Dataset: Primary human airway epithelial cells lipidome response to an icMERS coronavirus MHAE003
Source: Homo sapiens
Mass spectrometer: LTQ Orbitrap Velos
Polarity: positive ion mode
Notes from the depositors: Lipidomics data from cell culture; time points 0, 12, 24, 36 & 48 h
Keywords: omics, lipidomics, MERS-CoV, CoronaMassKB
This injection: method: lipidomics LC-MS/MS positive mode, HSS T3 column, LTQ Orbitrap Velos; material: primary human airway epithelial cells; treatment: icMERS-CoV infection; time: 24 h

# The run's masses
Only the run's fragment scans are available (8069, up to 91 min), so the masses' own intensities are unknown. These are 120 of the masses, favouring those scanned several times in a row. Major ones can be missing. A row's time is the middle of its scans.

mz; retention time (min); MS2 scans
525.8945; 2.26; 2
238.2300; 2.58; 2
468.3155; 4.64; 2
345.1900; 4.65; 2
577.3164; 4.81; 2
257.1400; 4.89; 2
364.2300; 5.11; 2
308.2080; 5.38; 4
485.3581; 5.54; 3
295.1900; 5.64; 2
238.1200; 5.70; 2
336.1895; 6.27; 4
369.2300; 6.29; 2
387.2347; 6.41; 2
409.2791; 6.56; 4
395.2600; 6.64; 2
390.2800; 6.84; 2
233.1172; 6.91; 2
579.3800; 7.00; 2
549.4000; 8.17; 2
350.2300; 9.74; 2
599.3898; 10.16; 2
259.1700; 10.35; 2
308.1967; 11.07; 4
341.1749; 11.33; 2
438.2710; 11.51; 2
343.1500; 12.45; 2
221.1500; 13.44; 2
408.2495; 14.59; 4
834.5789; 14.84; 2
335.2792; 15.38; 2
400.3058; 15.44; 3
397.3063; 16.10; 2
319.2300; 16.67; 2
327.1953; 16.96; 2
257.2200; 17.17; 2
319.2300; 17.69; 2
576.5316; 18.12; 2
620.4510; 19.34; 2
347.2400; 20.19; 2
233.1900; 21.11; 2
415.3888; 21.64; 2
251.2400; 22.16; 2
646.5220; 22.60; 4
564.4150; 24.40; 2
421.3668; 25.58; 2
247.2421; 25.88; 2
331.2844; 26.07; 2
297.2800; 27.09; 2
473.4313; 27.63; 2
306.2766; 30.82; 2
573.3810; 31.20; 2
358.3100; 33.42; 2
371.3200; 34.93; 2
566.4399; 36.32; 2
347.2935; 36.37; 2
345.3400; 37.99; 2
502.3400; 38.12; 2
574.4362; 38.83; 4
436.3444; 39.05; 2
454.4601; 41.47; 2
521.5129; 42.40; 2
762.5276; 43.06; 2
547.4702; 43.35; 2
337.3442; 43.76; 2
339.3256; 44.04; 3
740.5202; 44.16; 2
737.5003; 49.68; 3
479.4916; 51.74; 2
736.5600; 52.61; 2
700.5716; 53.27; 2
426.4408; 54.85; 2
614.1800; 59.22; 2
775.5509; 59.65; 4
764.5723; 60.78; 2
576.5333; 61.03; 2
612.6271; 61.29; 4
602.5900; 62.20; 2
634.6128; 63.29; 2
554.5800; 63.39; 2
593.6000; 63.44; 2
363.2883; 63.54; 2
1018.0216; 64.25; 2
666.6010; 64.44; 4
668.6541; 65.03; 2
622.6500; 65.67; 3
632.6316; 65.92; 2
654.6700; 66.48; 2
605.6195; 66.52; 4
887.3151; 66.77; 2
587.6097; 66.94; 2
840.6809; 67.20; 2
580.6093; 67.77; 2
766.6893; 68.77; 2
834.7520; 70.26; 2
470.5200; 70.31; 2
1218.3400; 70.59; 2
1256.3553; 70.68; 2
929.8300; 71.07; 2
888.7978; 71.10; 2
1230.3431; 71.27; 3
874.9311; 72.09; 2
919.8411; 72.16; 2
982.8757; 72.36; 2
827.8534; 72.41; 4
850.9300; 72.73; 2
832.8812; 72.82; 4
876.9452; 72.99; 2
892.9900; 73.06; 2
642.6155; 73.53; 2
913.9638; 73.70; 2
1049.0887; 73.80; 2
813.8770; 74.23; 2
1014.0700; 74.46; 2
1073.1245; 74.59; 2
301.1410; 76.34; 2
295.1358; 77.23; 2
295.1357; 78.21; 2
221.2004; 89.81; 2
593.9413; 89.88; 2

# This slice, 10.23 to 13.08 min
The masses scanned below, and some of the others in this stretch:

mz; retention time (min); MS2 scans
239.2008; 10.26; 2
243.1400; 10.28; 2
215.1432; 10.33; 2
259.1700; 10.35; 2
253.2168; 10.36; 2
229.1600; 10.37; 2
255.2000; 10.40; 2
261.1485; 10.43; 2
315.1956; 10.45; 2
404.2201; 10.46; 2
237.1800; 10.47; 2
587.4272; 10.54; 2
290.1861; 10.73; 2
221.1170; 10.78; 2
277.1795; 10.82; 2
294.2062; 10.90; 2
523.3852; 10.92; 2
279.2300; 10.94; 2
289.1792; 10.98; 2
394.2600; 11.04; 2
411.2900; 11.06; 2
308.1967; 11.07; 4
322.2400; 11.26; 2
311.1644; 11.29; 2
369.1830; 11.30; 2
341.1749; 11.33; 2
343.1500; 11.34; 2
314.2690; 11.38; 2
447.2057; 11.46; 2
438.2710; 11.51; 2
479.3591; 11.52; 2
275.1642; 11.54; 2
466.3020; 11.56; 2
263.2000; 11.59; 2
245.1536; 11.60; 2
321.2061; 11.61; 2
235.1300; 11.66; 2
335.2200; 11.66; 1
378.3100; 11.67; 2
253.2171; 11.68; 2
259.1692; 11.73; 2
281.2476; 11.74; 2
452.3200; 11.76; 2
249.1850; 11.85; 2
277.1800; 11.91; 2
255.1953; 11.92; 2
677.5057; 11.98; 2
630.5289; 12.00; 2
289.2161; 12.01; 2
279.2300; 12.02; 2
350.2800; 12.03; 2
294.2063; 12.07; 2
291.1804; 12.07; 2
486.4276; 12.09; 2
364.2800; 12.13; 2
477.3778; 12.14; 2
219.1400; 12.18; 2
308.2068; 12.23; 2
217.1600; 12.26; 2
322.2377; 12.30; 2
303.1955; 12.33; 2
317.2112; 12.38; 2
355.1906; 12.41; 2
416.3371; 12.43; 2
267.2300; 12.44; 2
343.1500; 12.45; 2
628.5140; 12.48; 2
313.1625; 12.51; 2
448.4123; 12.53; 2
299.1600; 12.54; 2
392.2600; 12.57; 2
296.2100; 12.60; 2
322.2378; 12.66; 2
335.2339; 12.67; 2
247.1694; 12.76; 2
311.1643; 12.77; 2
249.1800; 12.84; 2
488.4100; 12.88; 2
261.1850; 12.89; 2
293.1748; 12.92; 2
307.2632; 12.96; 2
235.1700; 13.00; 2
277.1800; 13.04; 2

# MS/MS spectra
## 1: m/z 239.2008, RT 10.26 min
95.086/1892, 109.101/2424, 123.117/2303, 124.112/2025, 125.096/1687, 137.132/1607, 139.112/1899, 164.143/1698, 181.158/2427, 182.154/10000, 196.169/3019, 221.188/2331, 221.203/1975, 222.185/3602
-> Likely formula C15H26O2 ([M+H]+, ion C15H27O2+).

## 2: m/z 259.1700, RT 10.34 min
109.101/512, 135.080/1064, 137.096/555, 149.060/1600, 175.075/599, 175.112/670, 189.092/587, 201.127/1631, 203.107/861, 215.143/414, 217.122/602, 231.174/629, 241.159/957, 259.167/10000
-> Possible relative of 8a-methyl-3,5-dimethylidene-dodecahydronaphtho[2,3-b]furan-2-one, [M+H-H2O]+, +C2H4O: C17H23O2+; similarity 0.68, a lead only. Ranked ion formulas (unconfirmed): C17H23O2+, score 0.87. Under C17H23O2+: fragments: 241.159 C17H21O+, 231.174 C16H23O+, 217.122 C14H17O2+, 215.143 C15H19O+, 203.107 C13H15O2+, 201.127 C14H17O+, 189.092 C12H13O2+, 175.112 C12H15O+, 175.075 C11H11O2+, 149.060 C9H9O2+, 137.096 C9H13O+, 135.080 C9H11O+, 109.101 C8H13+.

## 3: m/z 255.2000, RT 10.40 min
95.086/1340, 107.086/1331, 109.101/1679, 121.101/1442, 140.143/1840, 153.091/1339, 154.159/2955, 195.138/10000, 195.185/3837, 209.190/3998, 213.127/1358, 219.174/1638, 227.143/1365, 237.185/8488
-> No annotation.

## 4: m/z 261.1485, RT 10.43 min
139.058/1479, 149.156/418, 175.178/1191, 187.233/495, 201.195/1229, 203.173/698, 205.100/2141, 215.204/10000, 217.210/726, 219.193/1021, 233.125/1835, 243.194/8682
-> Ion formula C16H21O3+; adduct and structure open. A better scan would help confirm this. Much of the strong signal is not assigned to this ion.

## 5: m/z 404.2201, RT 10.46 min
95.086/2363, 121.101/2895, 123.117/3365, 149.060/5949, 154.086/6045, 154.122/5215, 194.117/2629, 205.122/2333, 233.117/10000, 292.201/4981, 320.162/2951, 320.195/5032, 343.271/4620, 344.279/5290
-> Ranked ion formulas (unconfirmed): C26H30NO3+, score 0.26. Fragments with one fitting formula: 123.117 C9H15+, 121.101 C9H13+, 95.086 C7H11+.

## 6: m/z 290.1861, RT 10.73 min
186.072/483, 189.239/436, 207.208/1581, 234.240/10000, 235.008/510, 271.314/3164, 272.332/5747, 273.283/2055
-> Ion formula C16H24N3O2+; adduct and structure open. A better scan would help confirm this. Much of the strong signal is not assigned to this ion.

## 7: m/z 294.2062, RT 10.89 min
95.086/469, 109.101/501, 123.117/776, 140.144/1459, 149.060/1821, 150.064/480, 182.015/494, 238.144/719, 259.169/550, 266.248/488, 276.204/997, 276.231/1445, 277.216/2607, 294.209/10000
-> Losses from the precursor: H2O + NH3 to 259.169, C4H8 to 238.144. Fragments with one fitting formula: 140.144 C9H18N+, 123.117 C9H15+, 109.101 C8H13+, 95.086 C7H11+.

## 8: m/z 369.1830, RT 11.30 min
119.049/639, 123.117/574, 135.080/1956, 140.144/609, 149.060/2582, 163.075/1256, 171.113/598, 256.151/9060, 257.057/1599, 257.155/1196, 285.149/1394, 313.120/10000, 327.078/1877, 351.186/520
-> Losses from the precursor: C4H8 to 313.120. Fragments with one fitting formula: 140.144 C9H18N+, 123.117 C9H15+.

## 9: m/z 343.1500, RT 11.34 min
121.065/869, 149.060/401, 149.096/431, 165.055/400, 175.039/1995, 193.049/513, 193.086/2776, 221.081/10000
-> Ranked ion formulas (unconfirmed): C15H23N2O7+, score 0.22.

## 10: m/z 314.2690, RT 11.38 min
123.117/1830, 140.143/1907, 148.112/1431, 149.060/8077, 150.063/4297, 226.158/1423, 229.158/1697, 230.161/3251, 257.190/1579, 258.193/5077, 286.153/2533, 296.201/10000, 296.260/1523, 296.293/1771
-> Losses from the precursor: H2O to 296.260. Fragments with one fitting formula: 140.143 C9H18N+, 123.117 C9H15+.

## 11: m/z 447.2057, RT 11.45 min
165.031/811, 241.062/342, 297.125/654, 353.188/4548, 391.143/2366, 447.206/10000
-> Ranked ion formulas (unconfirmed): C21H37O6P2+, score 0.13. Losses from the precursor: C4H8 to 391.143.

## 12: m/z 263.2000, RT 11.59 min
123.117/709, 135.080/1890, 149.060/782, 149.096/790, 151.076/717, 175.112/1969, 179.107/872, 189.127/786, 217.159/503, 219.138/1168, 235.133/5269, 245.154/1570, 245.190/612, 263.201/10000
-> Ion formula probably C17H27O2+. (p = 0.89).
Peak formulas, by exact mass: 263.201 C17H27O2+ (precursor) | 245.190 C17H25O+ (H2O lost) | 219.138 C14H19O2+ (C3H8 lost) | 217.159 C15H21O+ (C2H6O lost) | 189.127 C13H17O+ (C4H10O lost) | 179.107 C11H15O2+ (C6H12 lost) | 175.112 C12H15O+ (C5H12O lost) | 151.076 C9H11O2+ | 149.096 C10H13O+ | 149.060 C9H9O2+ | 135.080 C9H11O+ | 123.117 C9H15+

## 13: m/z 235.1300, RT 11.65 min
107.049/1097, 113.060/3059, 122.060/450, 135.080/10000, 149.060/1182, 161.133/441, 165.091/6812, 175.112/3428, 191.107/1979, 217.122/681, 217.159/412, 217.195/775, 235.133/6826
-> Likely formula C14H18O3 ([M+H]+, ion C14H19O3+). (p = 0.84).
Peak formulas, by exact mass: 235.133 C14H19O3+ (precursor) | 217.122 C14H17O2+ (H2O lost) | 191.107 C12H15O2+ (C2H4O lost) | 175.112 C12H15O+ (C2H4O2 lost) | 165.091 C10H13O2+ (C4H6O lost) | 161.133 C12H17+ (C2H2O3 lost) | 149.060 C9H9O2+ (C5H10O lost) | 135.080 C9H11O+ | 113.060 C6H9O2+ | 107.049 C7H7O+

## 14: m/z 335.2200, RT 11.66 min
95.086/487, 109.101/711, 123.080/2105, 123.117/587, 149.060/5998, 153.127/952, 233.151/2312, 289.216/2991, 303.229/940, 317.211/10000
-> Likely formula C20H30O4 ([M+H]+, ion C20H31O4+). (p = 0.72).
Peak formulas, by exact mass: 317.211 C20H29O3+ (H2O lost) | 289.216 C19H29O2+ (CH2O2 lost) | 153.127 C10H17O+ | 149.060 C9H9O2+ | 123.117 C9H15+ | 123.080 C8H11O+ | 109.101 C8H13+ | 95.086 C7H11+

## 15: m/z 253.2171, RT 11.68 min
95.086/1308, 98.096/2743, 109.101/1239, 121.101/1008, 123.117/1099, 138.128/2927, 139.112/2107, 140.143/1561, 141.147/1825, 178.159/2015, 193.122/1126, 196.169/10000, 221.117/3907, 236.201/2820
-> Ion formula probably C16H29O2+. The call may need more than this one scan.

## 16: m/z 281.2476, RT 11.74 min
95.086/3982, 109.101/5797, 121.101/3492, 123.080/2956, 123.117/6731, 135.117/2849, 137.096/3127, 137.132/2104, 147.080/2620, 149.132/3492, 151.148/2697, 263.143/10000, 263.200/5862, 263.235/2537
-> Fragments with one fitting formula: 151.148 C11H19+, 149.132 C11H17+, 137.132 C10H17+, 135.117 C10H15+, 123.117 C9H15+, 121.101 C9H13+, 109.101 C8H13+, 95.086 C7H11+.

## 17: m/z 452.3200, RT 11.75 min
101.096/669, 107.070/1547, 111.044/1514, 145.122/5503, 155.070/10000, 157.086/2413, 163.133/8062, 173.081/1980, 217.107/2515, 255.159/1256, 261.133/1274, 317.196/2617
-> Likely Bis[2-(2-butoxyethoxy)ethyl] hexandioate, CCCCOCCOCCOC(=O)CCCCC(=O)OCCOCCOCCCC (C22H42O8, [M+NH4]+). (p = 0.72).
Peak formulas, by exact mass: 217.107 C10H17O5+ | 173.081 C8H13O4+ | 163.133 C8H19O3+ (piece *OCCOCCOCCCC) | 157.086 C8H13O3+ | 155.070 C8H11O3+ | 145.122 C8H17O2+ (piece *CCOCCOCCCC) | 111.044 C6H7O2+ | 107.070 C4H11O3+ | 101.096 C6H13O+ (piece *CCOCCCC)
Structure candidates for C22H42O8 [M+NH4]+, most likely first: 0.72 Bis[2-(2-butoxyethoxy)ethyl] hexandioate, CCCCOCCOCCOC(=O)CCCCC(=O)OCCOCCOCCCC | 0.07 bis[2-[2-(2-methylpropoxy)ethoxy]ethyl] hexanedioate, CC(C)COCCOCCOC(=O)CCCCC(=O)OCCOCCOCC(C)C | 0.03 bis[2-(2-butoxyethoxy)ethyl] 3-methylpentanedioate, CCCCOCCOCCOC(=O)CC(C)CC(=O)OCCOCCOCCCC | 0.18 none of these

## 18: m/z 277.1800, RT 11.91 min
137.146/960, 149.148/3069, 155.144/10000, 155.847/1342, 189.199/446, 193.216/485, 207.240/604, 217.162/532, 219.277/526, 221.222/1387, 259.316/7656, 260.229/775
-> Ion formula C17H25O3+; adduct and structure open. A better scan would help confirm this. Much of the strong signal is not assigned to this ion.

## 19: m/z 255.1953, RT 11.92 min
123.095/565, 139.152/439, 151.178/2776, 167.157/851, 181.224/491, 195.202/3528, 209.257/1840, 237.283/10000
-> Ion formula probably C15H27O3+. A better scan would help confirm this. Much of the strong signal is not assigned to this ion.

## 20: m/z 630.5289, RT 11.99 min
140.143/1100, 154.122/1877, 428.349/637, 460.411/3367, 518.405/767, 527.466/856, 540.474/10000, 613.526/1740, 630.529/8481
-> Likely inorganic or metal-containing ion. A better scan would help confirm this. (p = 0.78)

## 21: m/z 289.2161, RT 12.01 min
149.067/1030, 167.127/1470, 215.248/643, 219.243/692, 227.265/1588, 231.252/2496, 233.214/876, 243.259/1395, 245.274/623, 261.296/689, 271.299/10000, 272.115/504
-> Ion formula C19H29O2+; adduct and structure open. A better scan would help confirm this. Much of the strong signal is not assigned to this ion.

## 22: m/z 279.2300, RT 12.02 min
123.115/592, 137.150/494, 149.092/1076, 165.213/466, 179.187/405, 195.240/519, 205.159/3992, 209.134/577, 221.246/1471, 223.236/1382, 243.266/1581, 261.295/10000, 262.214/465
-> Ion formula C18H31O2+; adduct and structure open. A better scan would help confirm this. Much of the strong signal is not assigned to this ion.

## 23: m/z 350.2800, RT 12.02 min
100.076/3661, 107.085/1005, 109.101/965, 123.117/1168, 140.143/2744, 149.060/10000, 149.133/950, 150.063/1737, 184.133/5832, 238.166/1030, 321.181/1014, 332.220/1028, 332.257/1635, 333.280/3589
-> Ranked ion formulas (unconfirmed): C20H36N3O2+, score 0.09. Fragments with one fitting formula: 149.133 C11H17+, 140.143 C9H18N+, 123.117 C9H15+, 109.101 C8H13+, 107.085 C8H11+.

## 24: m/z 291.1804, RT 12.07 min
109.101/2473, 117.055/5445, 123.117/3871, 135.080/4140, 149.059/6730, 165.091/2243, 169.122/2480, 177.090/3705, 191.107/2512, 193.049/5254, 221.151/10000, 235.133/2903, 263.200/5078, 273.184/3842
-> Fragments with one fitting formula: 123.117 C9H15+, 117.055 C5H9O3+, 109.101 C8H13+.

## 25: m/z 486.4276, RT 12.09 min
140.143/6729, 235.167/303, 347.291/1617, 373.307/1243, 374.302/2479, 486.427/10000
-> Ion formula probably C28H52N7+. (p = 0.50).
Peak formulas, by exact mass: 486.427 C28H52N7+ (precursor) | 374.302 C20H36N7+ | 373.307 C21H37N6+ | 347.291 C19H35N6+ | 235.167 C11H19N6+ | 140.143 C9H18N+
Structure candidates for C28H51N7 [M+H]+, most likely first: 0.18 CCCCCCCCN(c1nc(N2CCCC2)nc(N2CCCC2)n1)C1CC(C)(C)NC(C)(C)C1 | 0.82 none of these

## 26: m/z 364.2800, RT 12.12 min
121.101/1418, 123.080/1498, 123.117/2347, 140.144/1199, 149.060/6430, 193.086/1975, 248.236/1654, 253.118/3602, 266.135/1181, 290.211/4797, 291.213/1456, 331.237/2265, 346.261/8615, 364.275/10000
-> Fragments with one fitting formula: 140.144 C9H18N+, 123.117 C9H15+, 121.101 C9H13+.

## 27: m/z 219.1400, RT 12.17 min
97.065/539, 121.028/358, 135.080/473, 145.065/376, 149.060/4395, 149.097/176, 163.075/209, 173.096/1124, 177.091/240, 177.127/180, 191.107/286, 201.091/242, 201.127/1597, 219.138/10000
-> Likely formula C14H18O2 ([M+H]+, ion C14H19O2+). (p = 0.75).
Peak formulas, by exact mass: 219.138 C14H19O2+ (precursor) | 201.127 C14H17O+ (H2O lost) | 191.107 C12H15O2+ (C2H4 lost) | 177.127 C12H17O+ (C2H2O lost) | 177.091 C11H13O2+ (C3H6 lost) | 173.096 C12H13O+ (C2H6O lost) | 163.075 C10H11O2+ (C4H8 lost) | 149.097 C10H13O+ (C4H6O lost) | 149.060 C9H9O2+ (C5H10 lost) | 145.065 C10H9O+ (C4H10O lost) | 135.080 C9H11O+ (C5H8O lost) | 121.028 C7H5O2+ (C7H14 lost) | 97.065 C6H9O+

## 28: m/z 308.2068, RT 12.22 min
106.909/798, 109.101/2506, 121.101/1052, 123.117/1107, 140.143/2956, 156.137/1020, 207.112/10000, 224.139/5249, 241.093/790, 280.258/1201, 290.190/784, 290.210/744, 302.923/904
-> Fragments with one fitting formula: 140.143 C9H18N+, 123.117 C9H15+.

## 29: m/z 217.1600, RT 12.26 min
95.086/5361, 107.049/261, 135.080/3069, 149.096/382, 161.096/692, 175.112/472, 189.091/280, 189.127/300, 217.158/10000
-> Likely formula C15H20O ([M+H]+, ion C15H21O+). (p = 0.85).
Peak formulas, by exact mass: 217.158 C15H21O+ (precursor) | 189.127 C13H17O+ (C2H4 lost) | 175.112 C12H15O+ (C3H6 lost) | 161.096 C11H13O+ (C4H8 lost) | 149.096 C10H13O+ (C5H8 lost) | 135.080 C9H11O+ (C6H10 lost) | 107.049 C7H7O+ | 95.086 C7H11+

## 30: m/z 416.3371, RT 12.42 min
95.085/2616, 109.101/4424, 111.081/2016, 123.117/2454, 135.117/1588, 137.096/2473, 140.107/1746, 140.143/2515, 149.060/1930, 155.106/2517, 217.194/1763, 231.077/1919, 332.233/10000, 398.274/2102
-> Ranked ion formulas (unconfirmed): C23H46NO5+, score 0.48. Fragments with one fitting formula: 140.143 C9H18N+, 140.107 C8H14NO+, 135.117 C10H15+, 123.117 C9H15+, 109.101 C8H13+, 95.085 C7H11+.

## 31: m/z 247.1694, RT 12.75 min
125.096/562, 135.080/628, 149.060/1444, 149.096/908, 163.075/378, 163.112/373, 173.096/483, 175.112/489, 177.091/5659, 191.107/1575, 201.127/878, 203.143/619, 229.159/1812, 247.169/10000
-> Ion formula C16H23O2+; adduct and structure open. (p = 1.00).
Peak formulas, by exact mass: 247.169 C16H23O2+ (precursor) | 229.159 C16H21O+ (H2O lost) | 203.143 C14H19O+ (C2H4O lost) | 201.127 C14H17O+ (C2H6O lost) | 191.107 C12H15O2+ (C4H8 lost) | 177.091 C11H13O2+ (C5H10 lost) | 175.112 C12H15O+ (C4H8O lost) | 173.096 C12H13O+ (C4H10O lost) | 163.112 C11H15O+ (C5H8O lost) | 163.075 C10H11O2+ (C6H12 lost) | 149.096 C10H13O+ (C6H10O lost) | 149.060 C9H9O2+ (C7H14 lost) | 135.080 C9H11O+ | 125.096 C8H13O+

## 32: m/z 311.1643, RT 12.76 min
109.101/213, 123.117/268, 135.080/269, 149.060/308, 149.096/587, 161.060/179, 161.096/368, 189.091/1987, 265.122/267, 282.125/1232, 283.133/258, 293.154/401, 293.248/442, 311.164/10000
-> Ion formula C20H23O3+; adduct and structure open. (p = 1.00).
Peak formulas, by exact mass: 311.164 C20H23O3+ (precursor) | 293.154 C20H21O2+ (H2O lost) | 283.133 C18H19O3+ (C2H4 lost) | 282.125 C18H18O3+• | 265.122 C18H17O2+ (C2H6O lost) | 189.091 C12H13O2+ | 161.096 C11H13O+ | 161.060 C10H9O2+ | 149.096 C10H13O+ | 149.060 C9H9O2+ | 135.080 C9H11O+ | 123.117 C9H15+ | 109.101 C8H13+

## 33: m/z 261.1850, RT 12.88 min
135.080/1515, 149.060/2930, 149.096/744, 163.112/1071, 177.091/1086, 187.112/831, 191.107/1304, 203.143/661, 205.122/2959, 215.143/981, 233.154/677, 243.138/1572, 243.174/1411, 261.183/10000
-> Ion formula C17H25O2+; adduct and structure open. (p = 0.97).
Peak formulas, by exact mass: 261.183 C17H25O2+ (precursor) | 243.174 C17H23O+ (H2O lost) | 233.154 C15H21O2+ (C2H4 lost) | 215.143 C15H19O+ (C2H6O lost) | 205.122 C13H17O2+ (C4H8 lost) | 203.143 C14H19O+ (C3H6O lost) | 191.107 C12H15O2+ (C5H10 lost) | 187.112 C13H15O+ (C4H10O lost) | 177.091 C11H13O2+ (C6H12 lost) | 163.112 C11H15O+ (C6H10O lost) | 149.096 C10H13O+ | 149.060 C9H9O2+ | 135.080 C9H11O+

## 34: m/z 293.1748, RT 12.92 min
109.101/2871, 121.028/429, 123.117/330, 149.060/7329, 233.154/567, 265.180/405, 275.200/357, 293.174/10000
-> Ion formula C17H25O4+; adduct and structure open. (p = 1.00).
Peak formulas, by exact mass: 293.174 C17H25O4+ (precursor) | 265.180 C16H25O3+ (CO lost) | 233.154 C15H21O2+ (C2H4O2 lost) | 149.060 C9H9O2+ | 123.117 C9H15+ | 121.028 C7H5O2+ | 109.101 C8H13+

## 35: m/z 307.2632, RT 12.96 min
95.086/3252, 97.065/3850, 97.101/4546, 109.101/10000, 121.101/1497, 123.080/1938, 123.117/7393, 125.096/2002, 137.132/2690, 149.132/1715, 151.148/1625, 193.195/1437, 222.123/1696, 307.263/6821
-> Likely formula C20H34O2 ([M+H]+, ion C20H35O2+). (p = 0.87).
Peak formulas, by exact mass: 307.263 C20H35O2+ (precursor) | 193.195 C14H25+ | 151.148 C11H19+ | 149.132 C11H17+ | 137.132 C10H17+ | 125.096 C8H13O+ | 123.117 C9H15+ | 123.080 C8H11O+ | 121.101 C9H13+ | 109.101 C8H13+ | 97.101 C7H13+ | 97.065 C6H9O+ | 95.086 C7H11+

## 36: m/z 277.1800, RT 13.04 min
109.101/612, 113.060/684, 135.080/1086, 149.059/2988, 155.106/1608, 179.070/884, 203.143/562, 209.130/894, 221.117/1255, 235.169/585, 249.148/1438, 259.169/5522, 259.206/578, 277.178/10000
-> Ion formula C17H25O3+; adduct and structure open. (p = 0.98).
Peak formulas, by exact mass: 277.178 C17H25O3+ (precursor) | 259.169 C17H23O2+ (H2O lost) | 249.148 C15H21O3+ (C2H4 lost) | 235.169 C15H23O2+ (C2H2O lost) | 221.117 C13H17O3+ (C4H8 lost) | 203.143 C14H19O+ (C3H6O2 lost) | 179.070 C10H11O3+ (C7H14 lost) | 155.106 C9H15O2+ | 149.059 C9H9O2+ | 135.080 C9H11O+ | 113.060 C6H9O2+ | 109.101 C8H13+

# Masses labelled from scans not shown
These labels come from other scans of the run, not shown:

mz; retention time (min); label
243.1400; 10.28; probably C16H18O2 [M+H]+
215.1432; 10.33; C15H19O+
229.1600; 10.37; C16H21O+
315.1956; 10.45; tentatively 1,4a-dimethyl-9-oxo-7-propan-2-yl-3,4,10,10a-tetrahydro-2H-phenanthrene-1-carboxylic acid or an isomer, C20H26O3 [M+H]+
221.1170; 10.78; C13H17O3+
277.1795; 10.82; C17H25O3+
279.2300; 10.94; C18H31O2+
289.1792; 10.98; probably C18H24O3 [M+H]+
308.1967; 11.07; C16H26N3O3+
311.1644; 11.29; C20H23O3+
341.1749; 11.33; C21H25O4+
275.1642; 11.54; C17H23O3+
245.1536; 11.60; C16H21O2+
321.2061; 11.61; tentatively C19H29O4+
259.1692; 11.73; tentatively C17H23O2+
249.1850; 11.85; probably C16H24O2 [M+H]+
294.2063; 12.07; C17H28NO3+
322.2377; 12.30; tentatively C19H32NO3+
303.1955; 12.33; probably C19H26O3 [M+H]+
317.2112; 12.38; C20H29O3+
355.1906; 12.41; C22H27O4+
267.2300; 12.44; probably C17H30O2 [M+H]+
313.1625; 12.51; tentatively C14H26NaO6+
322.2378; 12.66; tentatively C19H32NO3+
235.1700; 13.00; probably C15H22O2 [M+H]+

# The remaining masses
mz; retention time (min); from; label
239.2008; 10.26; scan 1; probably C15H26O2 [M+H]+
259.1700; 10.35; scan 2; unlabelled
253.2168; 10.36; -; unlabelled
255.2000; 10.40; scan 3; unlabelled
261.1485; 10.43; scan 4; probably C16H21O3+ (the spectrum may be mixed)
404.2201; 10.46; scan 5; unlabelled
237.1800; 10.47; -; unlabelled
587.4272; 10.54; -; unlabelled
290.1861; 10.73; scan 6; probably C16H24N3O2+ (the spectrum may be mixed)
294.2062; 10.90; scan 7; unlabelled
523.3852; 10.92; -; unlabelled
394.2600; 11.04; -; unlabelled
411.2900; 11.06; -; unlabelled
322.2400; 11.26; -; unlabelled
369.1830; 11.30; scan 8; unlabelled
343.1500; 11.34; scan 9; unlabelled
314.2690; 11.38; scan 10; unlabelled
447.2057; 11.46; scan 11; unlabelled
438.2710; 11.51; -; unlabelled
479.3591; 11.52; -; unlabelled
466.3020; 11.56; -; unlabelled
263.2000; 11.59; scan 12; tentatively C17H27O2+
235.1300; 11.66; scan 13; probably C14H18O3 [M+H]+
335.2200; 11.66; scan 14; probably C20H30O4 [M+H]+
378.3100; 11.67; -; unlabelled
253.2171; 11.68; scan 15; tentatively C16H29O2+
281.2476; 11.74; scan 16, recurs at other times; unlabelled (perhaps background, or a peak's tail)
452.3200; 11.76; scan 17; likely Bis[2-(2-butoxyethoxy)ethyl] hexandioate, C22H42O8 [M+NH4]+, usually a lab contaminant
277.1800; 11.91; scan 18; probably C17H25O3+ (the spectrum may be mixed)
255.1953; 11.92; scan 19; tentatively C15H27O3+ (the spectrum may be mixed)
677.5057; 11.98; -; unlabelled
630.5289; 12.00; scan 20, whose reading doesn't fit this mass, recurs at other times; unlabelled (perhaps background, or a peak's tail)
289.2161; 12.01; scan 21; probably C19H29O2+ (the spectrum may be mixed)
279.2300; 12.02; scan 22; probably C18H31O2+ (the spectrum may be mixed)
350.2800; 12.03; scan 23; unlabelled
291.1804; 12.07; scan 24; unlabelled
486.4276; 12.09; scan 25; tentatively C28H52N7+
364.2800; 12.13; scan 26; unlabelled
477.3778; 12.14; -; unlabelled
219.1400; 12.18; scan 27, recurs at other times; probably C14H18O2 [M+H]+ (perhaps background, or a peak's tail)
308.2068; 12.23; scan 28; unlabelled
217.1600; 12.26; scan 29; probably C15H20O [M+H]+
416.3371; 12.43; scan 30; unlabelled
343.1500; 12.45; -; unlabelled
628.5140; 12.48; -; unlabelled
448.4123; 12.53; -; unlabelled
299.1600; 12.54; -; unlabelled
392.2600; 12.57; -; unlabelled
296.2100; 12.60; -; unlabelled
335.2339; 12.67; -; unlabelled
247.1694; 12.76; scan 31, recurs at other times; C16H23O2+ (perhaps background, or a peak's tail)
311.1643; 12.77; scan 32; C20H23O3+
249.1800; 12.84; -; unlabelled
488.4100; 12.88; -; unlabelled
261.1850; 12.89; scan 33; C17H25O2+
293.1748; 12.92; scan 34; C17H25O4+
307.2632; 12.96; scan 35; probably C20H34O2 [M+H]+
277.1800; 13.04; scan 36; C17H25O3+